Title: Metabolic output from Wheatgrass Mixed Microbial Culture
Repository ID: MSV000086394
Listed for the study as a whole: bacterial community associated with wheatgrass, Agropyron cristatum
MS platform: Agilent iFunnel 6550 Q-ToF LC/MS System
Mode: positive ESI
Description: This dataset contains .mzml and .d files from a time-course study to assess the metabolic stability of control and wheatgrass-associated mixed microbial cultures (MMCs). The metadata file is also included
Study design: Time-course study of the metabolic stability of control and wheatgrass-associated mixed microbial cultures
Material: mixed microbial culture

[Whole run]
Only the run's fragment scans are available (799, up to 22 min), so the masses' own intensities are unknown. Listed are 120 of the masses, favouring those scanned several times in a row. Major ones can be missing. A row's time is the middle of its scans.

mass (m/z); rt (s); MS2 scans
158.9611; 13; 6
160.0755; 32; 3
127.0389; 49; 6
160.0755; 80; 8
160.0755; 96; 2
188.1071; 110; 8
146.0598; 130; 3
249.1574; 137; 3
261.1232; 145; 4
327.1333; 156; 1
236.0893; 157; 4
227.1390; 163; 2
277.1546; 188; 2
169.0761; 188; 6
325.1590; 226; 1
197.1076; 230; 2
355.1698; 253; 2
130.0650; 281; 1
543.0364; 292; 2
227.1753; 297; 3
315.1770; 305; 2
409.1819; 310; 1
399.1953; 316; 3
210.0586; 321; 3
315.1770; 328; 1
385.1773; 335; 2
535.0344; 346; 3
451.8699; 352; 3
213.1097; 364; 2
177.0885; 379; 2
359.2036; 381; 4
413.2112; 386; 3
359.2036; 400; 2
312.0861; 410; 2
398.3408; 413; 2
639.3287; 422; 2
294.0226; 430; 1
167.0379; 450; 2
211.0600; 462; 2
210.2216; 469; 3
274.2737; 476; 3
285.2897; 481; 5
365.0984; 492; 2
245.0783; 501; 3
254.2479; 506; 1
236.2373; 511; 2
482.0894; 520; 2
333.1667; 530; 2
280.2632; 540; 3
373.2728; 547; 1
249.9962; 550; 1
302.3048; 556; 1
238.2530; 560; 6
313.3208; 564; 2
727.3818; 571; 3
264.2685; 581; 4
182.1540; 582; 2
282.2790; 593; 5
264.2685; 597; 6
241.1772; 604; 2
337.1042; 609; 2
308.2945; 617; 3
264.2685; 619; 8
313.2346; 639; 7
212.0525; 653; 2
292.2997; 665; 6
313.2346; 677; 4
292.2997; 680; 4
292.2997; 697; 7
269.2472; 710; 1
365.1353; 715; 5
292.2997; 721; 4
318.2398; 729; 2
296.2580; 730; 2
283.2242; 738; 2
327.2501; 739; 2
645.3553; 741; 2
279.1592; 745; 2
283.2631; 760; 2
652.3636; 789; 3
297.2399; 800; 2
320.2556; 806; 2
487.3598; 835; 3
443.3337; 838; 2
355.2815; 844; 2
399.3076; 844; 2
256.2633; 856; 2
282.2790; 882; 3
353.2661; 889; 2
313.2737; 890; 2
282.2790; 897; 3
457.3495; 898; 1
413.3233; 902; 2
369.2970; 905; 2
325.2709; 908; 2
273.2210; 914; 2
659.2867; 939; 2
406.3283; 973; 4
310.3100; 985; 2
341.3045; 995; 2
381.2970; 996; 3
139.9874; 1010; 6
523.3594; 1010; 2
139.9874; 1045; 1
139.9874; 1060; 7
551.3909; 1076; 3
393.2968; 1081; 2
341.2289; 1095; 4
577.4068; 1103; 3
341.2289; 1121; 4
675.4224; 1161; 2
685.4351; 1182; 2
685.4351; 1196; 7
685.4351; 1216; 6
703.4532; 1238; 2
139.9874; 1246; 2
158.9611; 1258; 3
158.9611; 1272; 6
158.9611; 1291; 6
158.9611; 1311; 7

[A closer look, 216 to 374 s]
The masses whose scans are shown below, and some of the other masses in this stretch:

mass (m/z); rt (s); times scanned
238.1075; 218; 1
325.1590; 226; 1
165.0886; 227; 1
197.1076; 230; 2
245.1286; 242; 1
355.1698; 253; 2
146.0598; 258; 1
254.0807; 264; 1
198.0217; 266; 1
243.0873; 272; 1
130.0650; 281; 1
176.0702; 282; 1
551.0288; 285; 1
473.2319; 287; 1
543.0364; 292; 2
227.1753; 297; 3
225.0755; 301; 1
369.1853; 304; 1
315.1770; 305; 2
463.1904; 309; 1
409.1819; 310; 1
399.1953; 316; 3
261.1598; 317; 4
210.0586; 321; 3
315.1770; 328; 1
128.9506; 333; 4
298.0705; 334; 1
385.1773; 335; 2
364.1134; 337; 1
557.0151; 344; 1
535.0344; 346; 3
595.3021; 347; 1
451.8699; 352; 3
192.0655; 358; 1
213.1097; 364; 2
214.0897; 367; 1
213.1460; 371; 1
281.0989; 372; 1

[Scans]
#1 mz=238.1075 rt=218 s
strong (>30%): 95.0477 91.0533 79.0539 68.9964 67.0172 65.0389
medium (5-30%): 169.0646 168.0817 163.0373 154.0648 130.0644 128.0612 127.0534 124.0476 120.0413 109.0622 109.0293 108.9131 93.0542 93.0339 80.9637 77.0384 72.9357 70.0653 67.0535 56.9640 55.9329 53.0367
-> Likely formula C12H15NO4 ([M+H]+, ion C12H16NO4+).
Peaks: 65.0389 C5H5+; 67.0172 C4H3O+; 67.0535 C5H7+; 68.9964 C3HO2+; 70.0653 C4H8N+; 77.0384 C6H5+; 79.0539 C6H7+; 91.0533 C7H7+; 93.0339 C6H5O+; 93.0542 C3H9O3+; 127.0534 C10H7+; 128.0612 C10H8+•; 130.0644 C9H8N+; 154.0648 C11H8N+

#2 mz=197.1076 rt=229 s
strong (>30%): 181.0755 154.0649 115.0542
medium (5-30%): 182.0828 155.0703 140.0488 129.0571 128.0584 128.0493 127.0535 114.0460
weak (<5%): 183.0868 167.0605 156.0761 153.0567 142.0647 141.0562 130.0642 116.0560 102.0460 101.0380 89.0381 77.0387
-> Likely formula C13H12N2 ([M+H]+, ion C13H13N2+).
Peaks: 115.0542 C9H7+ loss of C4H6N2; 127.0535 C10H7+ loss of C3H6N2; 128.0493 C9H6N+ loss of C4H7N; 130.0642 C9H8N+ loss of C4H5N; 140.0488 C10H6N+ loss of C3H7N; 154.0649 C11H8N+ loss of C2H5N; 181.0755 C12H9N2+ loss of CH4; 182.0828 C12H10N2+•
Chance of each structure for C13H12N2 [M+H]+: 0.44 Ethylbeta-carboline, CCc1nccc2c1[nH]c1ccccc12; 0.56 none of these

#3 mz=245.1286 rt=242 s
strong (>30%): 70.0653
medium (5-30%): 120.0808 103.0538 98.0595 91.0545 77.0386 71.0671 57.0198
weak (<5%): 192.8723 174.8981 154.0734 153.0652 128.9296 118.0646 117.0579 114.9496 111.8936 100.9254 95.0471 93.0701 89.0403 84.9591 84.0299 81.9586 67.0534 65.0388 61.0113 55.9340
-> [M+H]+ of C14H16N2O2; a weak lead is cyclo(L-Phe-D-Pro), O=C1NC(Cc2ccccc2)C(=O)N2CCCC12 or something close to it.
Peaks: 70.0653 C4H8N+; 77.0386 C6H5+; 91.0545 C7H7+; 93.0701 C7H9+; 98.0595 C5H8NO+; 103.0538 C8H7+; 120.0808 C8H10N+

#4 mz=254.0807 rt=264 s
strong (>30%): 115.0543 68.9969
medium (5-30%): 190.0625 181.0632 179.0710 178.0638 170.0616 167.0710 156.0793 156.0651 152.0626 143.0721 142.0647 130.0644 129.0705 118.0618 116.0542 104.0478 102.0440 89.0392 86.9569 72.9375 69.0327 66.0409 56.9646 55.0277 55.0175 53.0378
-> Likely formula C15H11NO3 ([M+H]+, ion C15H12NO3+).
Peaks: 53.0378 C4H5+; 55.0175 C3H3O+; 68.9969 C3HO2+; 69.0327 C4H5O+; 89.0392 C7H5+; 115.0543 C9H7+; 129.0705 C10H9+; 130.0644 C9H8N+; 142.0647 C10H8N+; 143.0721 C10H9N+•; 152.0626 C12H8+•

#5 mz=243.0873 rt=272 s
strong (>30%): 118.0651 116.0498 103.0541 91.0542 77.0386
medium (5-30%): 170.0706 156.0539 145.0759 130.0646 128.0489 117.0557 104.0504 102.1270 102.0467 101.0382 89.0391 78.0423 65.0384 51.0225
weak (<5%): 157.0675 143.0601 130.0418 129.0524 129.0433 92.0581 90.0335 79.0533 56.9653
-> [M+H]+ of lumichrome (C12H10N4O2); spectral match. Cc1cc2nc3[nH]c(=O)[nH]c(=O)c3nc2cc1C.
Peaks: 51.0225 C4H3+; 65.0384 C5H5+; 77.0386 C6H5+ phenyl; 89.0391 C7H5+; 90.0335 C6H4N+; 91.0542 C7H7+; 101.0382 C8H5+; 103.0541 C8H7+; 116.0498 C8H6N+; 118.0651 C8H8N+; 128.0489 C9H6N+; 130.0646 C9H8N+; 143.0601 C9H7N2+; 145.0759 C9H9N2+ loss of C3H2N2O2; 170.0706 C10H8N3+ loss of C2H3NO2

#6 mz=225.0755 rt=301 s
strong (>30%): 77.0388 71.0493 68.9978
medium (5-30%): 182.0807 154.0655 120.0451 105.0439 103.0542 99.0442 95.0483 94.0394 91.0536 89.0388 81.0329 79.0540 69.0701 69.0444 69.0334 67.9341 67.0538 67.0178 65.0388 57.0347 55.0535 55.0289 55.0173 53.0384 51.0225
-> Likely formula C11H12O5 ([M+H]+, ion C11H13O5+).
Peaks: 51.0225 C4H3+; 53.0384 C4H5+; 55.0173 C3H3O+; 55.0535 C4H7+; 65.0388 C5H5+; 67.0178 C4H3O+; 67.0538 C5H7+; 68.9978 C3HO2+; 69.0334 C4H5O+; 69.0701 C5H9+; 71.0493 C4H7O+; 77.0388 C6H5+; 79.0540 C6H7+; 81.0329 C5H5O+; 89.0388 C7H5+; 91.0536 C7H7+; 95.0483 C6H7O+; 99.0442 C5H7O2+; 103.0542 C8H7+
Chance of each structure for C11H12O5 [M+H]+: 0.05 COc1cc(C(=O)CCC(C)=O)oc(=O)c1 (in silico); 0.05 CC(=O)CCC(=O)c1c(O)cc(O)cc1O (in silico); 0.04 1-(4-hydroxy-6-methyl-2-oxopyran-3-yl)pentane-1,4-dione, CC(=O)CCC(=O)c1c(O)cc(C)oc1=O; 0.86 none of these

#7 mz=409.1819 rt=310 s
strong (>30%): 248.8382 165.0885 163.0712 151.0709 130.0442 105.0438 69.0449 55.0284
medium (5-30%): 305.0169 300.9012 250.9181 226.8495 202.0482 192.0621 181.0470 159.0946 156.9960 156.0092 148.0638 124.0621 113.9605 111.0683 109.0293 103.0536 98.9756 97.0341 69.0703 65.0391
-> Small ions: 103.0536 C8H7+, 69.0703 C5H9+, 69.0449 C3H5N2+, 65.0391 C5H5+, 55.0284 C2H3N2+.

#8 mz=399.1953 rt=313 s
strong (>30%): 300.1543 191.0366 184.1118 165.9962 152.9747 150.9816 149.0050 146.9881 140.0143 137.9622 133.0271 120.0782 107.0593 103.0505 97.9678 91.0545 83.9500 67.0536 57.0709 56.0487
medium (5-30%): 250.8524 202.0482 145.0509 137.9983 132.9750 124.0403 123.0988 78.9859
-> Small ions: 91.0545 C7H7+, 67.0536 C5H7+, 56.0487 C3H6N+. Often a marker: 91.0545 (benzyl or tropylium); isomers are possible.

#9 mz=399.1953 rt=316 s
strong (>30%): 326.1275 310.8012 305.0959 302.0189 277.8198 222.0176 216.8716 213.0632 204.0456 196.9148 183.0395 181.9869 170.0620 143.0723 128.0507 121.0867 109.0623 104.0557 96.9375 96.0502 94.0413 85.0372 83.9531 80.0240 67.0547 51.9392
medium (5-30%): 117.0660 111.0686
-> Small ions: 117.0660 C4H9N2O2+, 80.0240 C3H2N3+, 67.0547 C5H7+.

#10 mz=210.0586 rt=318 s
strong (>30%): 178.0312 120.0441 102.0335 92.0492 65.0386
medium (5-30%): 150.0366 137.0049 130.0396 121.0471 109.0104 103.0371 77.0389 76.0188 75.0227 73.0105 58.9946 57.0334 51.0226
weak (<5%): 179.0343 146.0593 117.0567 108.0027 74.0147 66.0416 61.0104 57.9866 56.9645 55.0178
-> [M+H]+ of C10H11NO2S; probably Aerugine, OCC1CSC(c2ccccc2O)=N1 or a near isomer.
Peaks: 51.0226 C4H3+; 57.0334 C3H5O+; 58.9946 C2H3S+; 61.0104 C2H5S+; 65.0386 C5H5+; 73.0105 C3H5S+; 77.0389 C6H5+; 92.0492 C6H6N+; 102.0335 C7H4N+; 109.0104 C6H5S+; 120.0441 C7H6NO+ loss of C3H6OS; 137.0049 C7H5OS+ loss of C3H7NO; 150.0366 C8H8NS+ loss of C2H4O2; 178.0312 C9H8NOS+ loss of CH4O
Chance of each structure for C10H11NO2S [M+H]+: 0.30 Aerugine, OCC1CSC(c2ccccc2O)=N1; 0.70 none of these

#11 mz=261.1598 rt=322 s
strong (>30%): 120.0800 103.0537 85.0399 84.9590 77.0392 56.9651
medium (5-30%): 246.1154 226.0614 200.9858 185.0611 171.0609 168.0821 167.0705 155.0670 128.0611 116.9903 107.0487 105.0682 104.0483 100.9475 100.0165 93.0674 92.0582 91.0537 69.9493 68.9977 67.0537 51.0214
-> Likely formula C15H20N2O2 ([M+H]+, ion C15H21N2O2+).
Peaks: 67.0537 C5H7+; 68.9977 C3HO2+; 77.0392 C6H5+; 85.0399 C3H5N2O+; 91.0537 C7H7+; 103.0537 C8H7+; 107.0487 C7H7O+; 120.0800 C8H10N+; 128.0611 C10H8+•

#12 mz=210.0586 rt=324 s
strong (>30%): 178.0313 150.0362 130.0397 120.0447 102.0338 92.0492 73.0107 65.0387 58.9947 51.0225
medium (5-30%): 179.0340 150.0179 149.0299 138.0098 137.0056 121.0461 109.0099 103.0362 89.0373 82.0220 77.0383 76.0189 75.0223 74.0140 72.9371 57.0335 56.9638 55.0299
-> [M+H]+ of C10H11NO2S; probably Aerugine, OCC1CSC(c2ccccc2O)=N1 or a near isomer.
Peaks: 51.0225 C4H3+; 57.0335 C3H5O+; 58.9947 C2H3S+; 65.0387 C5H5+; 73.0107 C3H5S+; 77.0383 C6H5+; 92.0492 C6H6N+; 102.0338 C7H4N+; 109.0099 C6H5S+; 120.0447 C7H6NO+ loss of C3H6OS; 137.0056 C7H5OS+ loss of C3H7NO; 150.0362 C8H8NS+ loss of C2H4O2; 178.0313 C9H8NOS+ loss of CH4O
Chance of each structure for C10H11NO2S [M+H]+: 0.30 Aerugine, OCC1CSC(c2ccccc2O)=N1; 0.70 none of these

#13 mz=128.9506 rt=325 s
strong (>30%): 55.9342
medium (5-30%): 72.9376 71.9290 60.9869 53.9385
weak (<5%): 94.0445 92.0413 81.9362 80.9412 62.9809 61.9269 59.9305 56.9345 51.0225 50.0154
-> Reads as inorganic or metal-containing ion.

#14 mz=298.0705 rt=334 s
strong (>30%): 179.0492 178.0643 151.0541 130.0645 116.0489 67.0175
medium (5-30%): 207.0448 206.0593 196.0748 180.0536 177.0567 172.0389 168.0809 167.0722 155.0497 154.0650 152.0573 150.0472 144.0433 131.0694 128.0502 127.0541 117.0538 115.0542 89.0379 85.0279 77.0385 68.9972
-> Tentative composition C16H12NO5+.
Peaks: 67.0175 C4H3O+; 68.9972 C3HO2+; 77.0385 C6H5+; 85.0279 C4H5O2+; 89.0379 C7H5+; 115.0542 C9H7+; 116.0489 C8H6N+; 127.0541 C10H7+; 128.0502 C9H6N+; 130.0645 C9H8N+; 144.0433 C9H6NO+; 151.0541 C12H7+; 154.0650 C11H8N+; 155.0497 C11H7O+; 167.0722 C12H9N+•; 168.0809 C12H10N+; 172.0389 C10H6NO2+; 177.0567 C13H7N+•; 178.0643 C13H8N+; 179.0492 C13H7O+; 196.0748 C13H10NO+; 206.0593 C14H8NO+ loss of C2H4O4
Chance of each structure for C16H11NO5 [M+H]+: 0.20 N#CC(=Cc1ccc(O)c(O)c1)C(=O)c1ccc(O)c(O)c1; 0.10 CC1=NOC(=O)C1=Cc1ccc(-c2cccc(C(=O)O)c2)o1; 0.70 none of these

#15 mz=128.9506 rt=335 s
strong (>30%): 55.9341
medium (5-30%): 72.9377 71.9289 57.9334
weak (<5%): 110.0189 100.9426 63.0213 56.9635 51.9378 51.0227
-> Reads as inorganic or metal-containing ion.

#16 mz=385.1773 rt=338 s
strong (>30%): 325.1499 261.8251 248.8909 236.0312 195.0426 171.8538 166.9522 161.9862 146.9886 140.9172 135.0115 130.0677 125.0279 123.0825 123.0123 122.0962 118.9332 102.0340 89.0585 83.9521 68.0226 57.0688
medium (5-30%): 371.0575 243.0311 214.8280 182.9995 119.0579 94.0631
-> Small ions: 122.0962 C8H12N+, 102.0340 C7H4N+.

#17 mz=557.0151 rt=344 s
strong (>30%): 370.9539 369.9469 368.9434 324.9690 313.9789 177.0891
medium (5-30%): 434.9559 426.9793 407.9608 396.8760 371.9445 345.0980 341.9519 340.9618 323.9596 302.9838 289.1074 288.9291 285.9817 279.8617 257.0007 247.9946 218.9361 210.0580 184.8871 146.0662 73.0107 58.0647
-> Reads as inorganic or metal-containing ion.

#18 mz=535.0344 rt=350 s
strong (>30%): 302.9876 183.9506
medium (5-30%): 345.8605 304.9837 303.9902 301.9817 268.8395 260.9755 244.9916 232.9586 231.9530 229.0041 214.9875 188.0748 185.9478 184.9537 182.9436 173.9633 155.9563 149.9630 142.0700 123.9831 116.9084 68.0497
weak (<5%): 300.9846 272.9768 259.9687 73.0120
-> Reads as inorganic or metal-containing ion.

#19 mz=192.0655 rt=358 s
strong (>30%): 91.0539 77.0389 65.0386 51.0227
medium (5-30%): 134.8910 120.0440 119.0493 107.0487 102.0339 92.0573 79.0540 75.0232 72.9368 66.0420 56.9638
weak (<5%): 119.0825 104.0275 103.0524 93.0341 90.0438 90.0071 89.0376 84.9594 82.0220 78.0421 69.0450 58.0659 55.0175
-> Likely formula C10H9NO3 ([M+H]+, ion C10H10NO3+).
Peaks: 51.0227 C4H3+; 55.0175 C3H3O+; 65.0386 C5H5+; 77.0389 C6H5+; 79.0540 C6H7+; 91.0539 C7H7+; 102.0339 C7H4N+ loss of C3H6O3; 107.0487 C7H7O+ loss of C3H3NO2; 119.0493 C8H7O+ loss of C2H3NO2; 120.0440 C7H6NO+ loss of C3H4O2
Chance of each structure for C10H9NO3 [M+H]+: 0.17 5-hydroxyindole-3-acetic acid, O=C(O)Cc1c[nH]c2ccc(O)cc12; 0.07 noroxyhydrastinine, OC1=NCCc2cc3c(cc21)OCO3; 0.03 2-methyl-1,4-benzoxazepine-3,5-dione, CC1Oc2ccccc2C(=O)NC1=O; 0.73 none of these

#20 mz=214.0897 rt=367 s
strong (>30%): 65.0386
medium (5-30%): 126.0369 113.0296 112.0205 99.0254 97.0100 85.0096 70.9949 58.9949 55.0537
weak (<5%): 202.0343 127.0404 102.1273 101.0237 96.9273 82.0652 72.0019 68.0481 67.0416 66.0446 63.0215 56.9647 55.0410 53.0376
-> Likely formula C10H15NO2S ([M+H]+, ion C10H16NO2S+).
Peaks: 55.0537 C4H7+; 58.9949 C2H3S+; 65.0386 C5H5+; 70.9949 C3H3S+; 82.0652 C5H8N+; 85.0096 C4H5S+; 97.0100 C5H5S+; 99.0254 C5H7S+; 112.0205 C5H6NS+; 126.0369 C6H8NS+ loss of C4H8O2
Chance of each structure for C10H15NO2S [M+H]+: 0.47 2-(4-Methylthiazol-5-yl)ethyl butyrate, CCCC(=O)OCCc1scnc1C; 0.12 2-(4-methyl-1,3-thiazol-5-yl)ethyl 2-methylpropanoate, Cc1ncsc1CCOC(=O)C(C)C; 0.04 2-(5-methyl-1,3-thiazol-4-yl)ethyl 2-methylpropanoate, Cc1scnc1CCOC(=O)C(C)C; 0.04 3-[2-(4-methyl-1,3-thiazol-5-yl)ethoxy]butan-2-one, CC(=O)C(C)OCCc1scnc1C; 0.33 none of these

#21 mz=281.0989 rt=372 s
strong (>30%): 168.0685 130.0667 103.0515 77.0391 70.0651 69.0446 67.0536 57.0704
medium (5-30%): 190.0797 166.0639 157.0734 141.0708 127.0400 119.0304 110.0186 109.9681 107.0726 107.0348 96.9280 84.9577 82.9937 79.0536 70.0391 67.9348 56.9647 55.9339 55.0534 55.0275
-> Small ions: 79.0536 C6H7+, 77.0391 C6H5+, 70.0651 C4H8N+, 70.0391 C2H4N3+, 69.0446 C3H5N2+, 67.0536 C5H7+, 57.0704 C4H9+, 55.0534 C4H7+. Often a marker: 70.0651 (proline immonium); isomers are possible.

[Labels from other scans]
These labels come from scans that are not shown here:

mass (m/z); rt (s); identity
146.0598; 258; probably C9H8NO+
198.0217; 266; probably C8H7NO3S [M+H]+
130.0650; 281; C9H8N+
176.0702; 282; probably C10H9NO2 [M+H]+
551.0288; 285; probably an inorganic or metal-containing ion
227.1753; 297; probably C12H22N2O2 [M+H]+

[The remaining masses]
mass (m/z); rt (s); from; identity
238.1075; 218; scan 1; probably C12H15NO4 [M+H]+
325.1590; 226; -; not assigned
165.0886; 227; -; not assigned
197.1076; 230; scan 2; probably C13H12N2 [M+H]+
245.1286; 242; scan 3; tentatively cyclo(L-Phe-D-Pro) or an isomer, C14H16N2O2 [M+H]+
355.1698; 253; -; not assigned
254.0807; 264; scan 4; probably C15H11NO3 [M+H]+
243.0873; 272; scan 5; putatively lumichrome, C12H10N4O2 [M+H]+
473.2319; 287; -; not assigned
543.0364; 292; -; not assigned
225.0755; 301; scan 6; probably C11H12O5 [M+H]+
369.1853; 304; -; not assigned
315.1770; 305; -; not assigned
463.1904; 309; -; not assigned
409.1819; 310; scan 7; not assigned
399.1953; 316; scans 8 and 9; not assigned
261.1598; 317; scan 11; probably C15H20N2O2 [M+H]+
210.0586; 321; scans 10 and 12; likely Aerugine or an isomer, C10H11NO2S [M+H]+
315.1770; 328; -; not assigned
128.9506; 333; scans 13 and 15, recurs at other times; probably an inorganic or metal-containing ion (perhaps background, or a peak's tail)
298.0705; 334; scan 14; tentatively C16H12NO5+
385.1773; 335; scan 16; not assigned
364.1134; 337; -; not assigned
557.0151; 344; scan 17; probably an inorganic or metal-containing ion
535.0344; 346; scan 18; probably an inorganic or metal-containing ion
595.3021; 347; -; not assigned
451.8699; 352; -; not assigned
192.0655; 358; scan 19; probably C10H9NO3 [M+H]+
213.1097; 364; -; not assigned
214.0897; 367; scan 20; probably C10H15NO2S [M+H]+
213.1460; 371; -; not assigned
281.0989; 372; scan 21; not assigned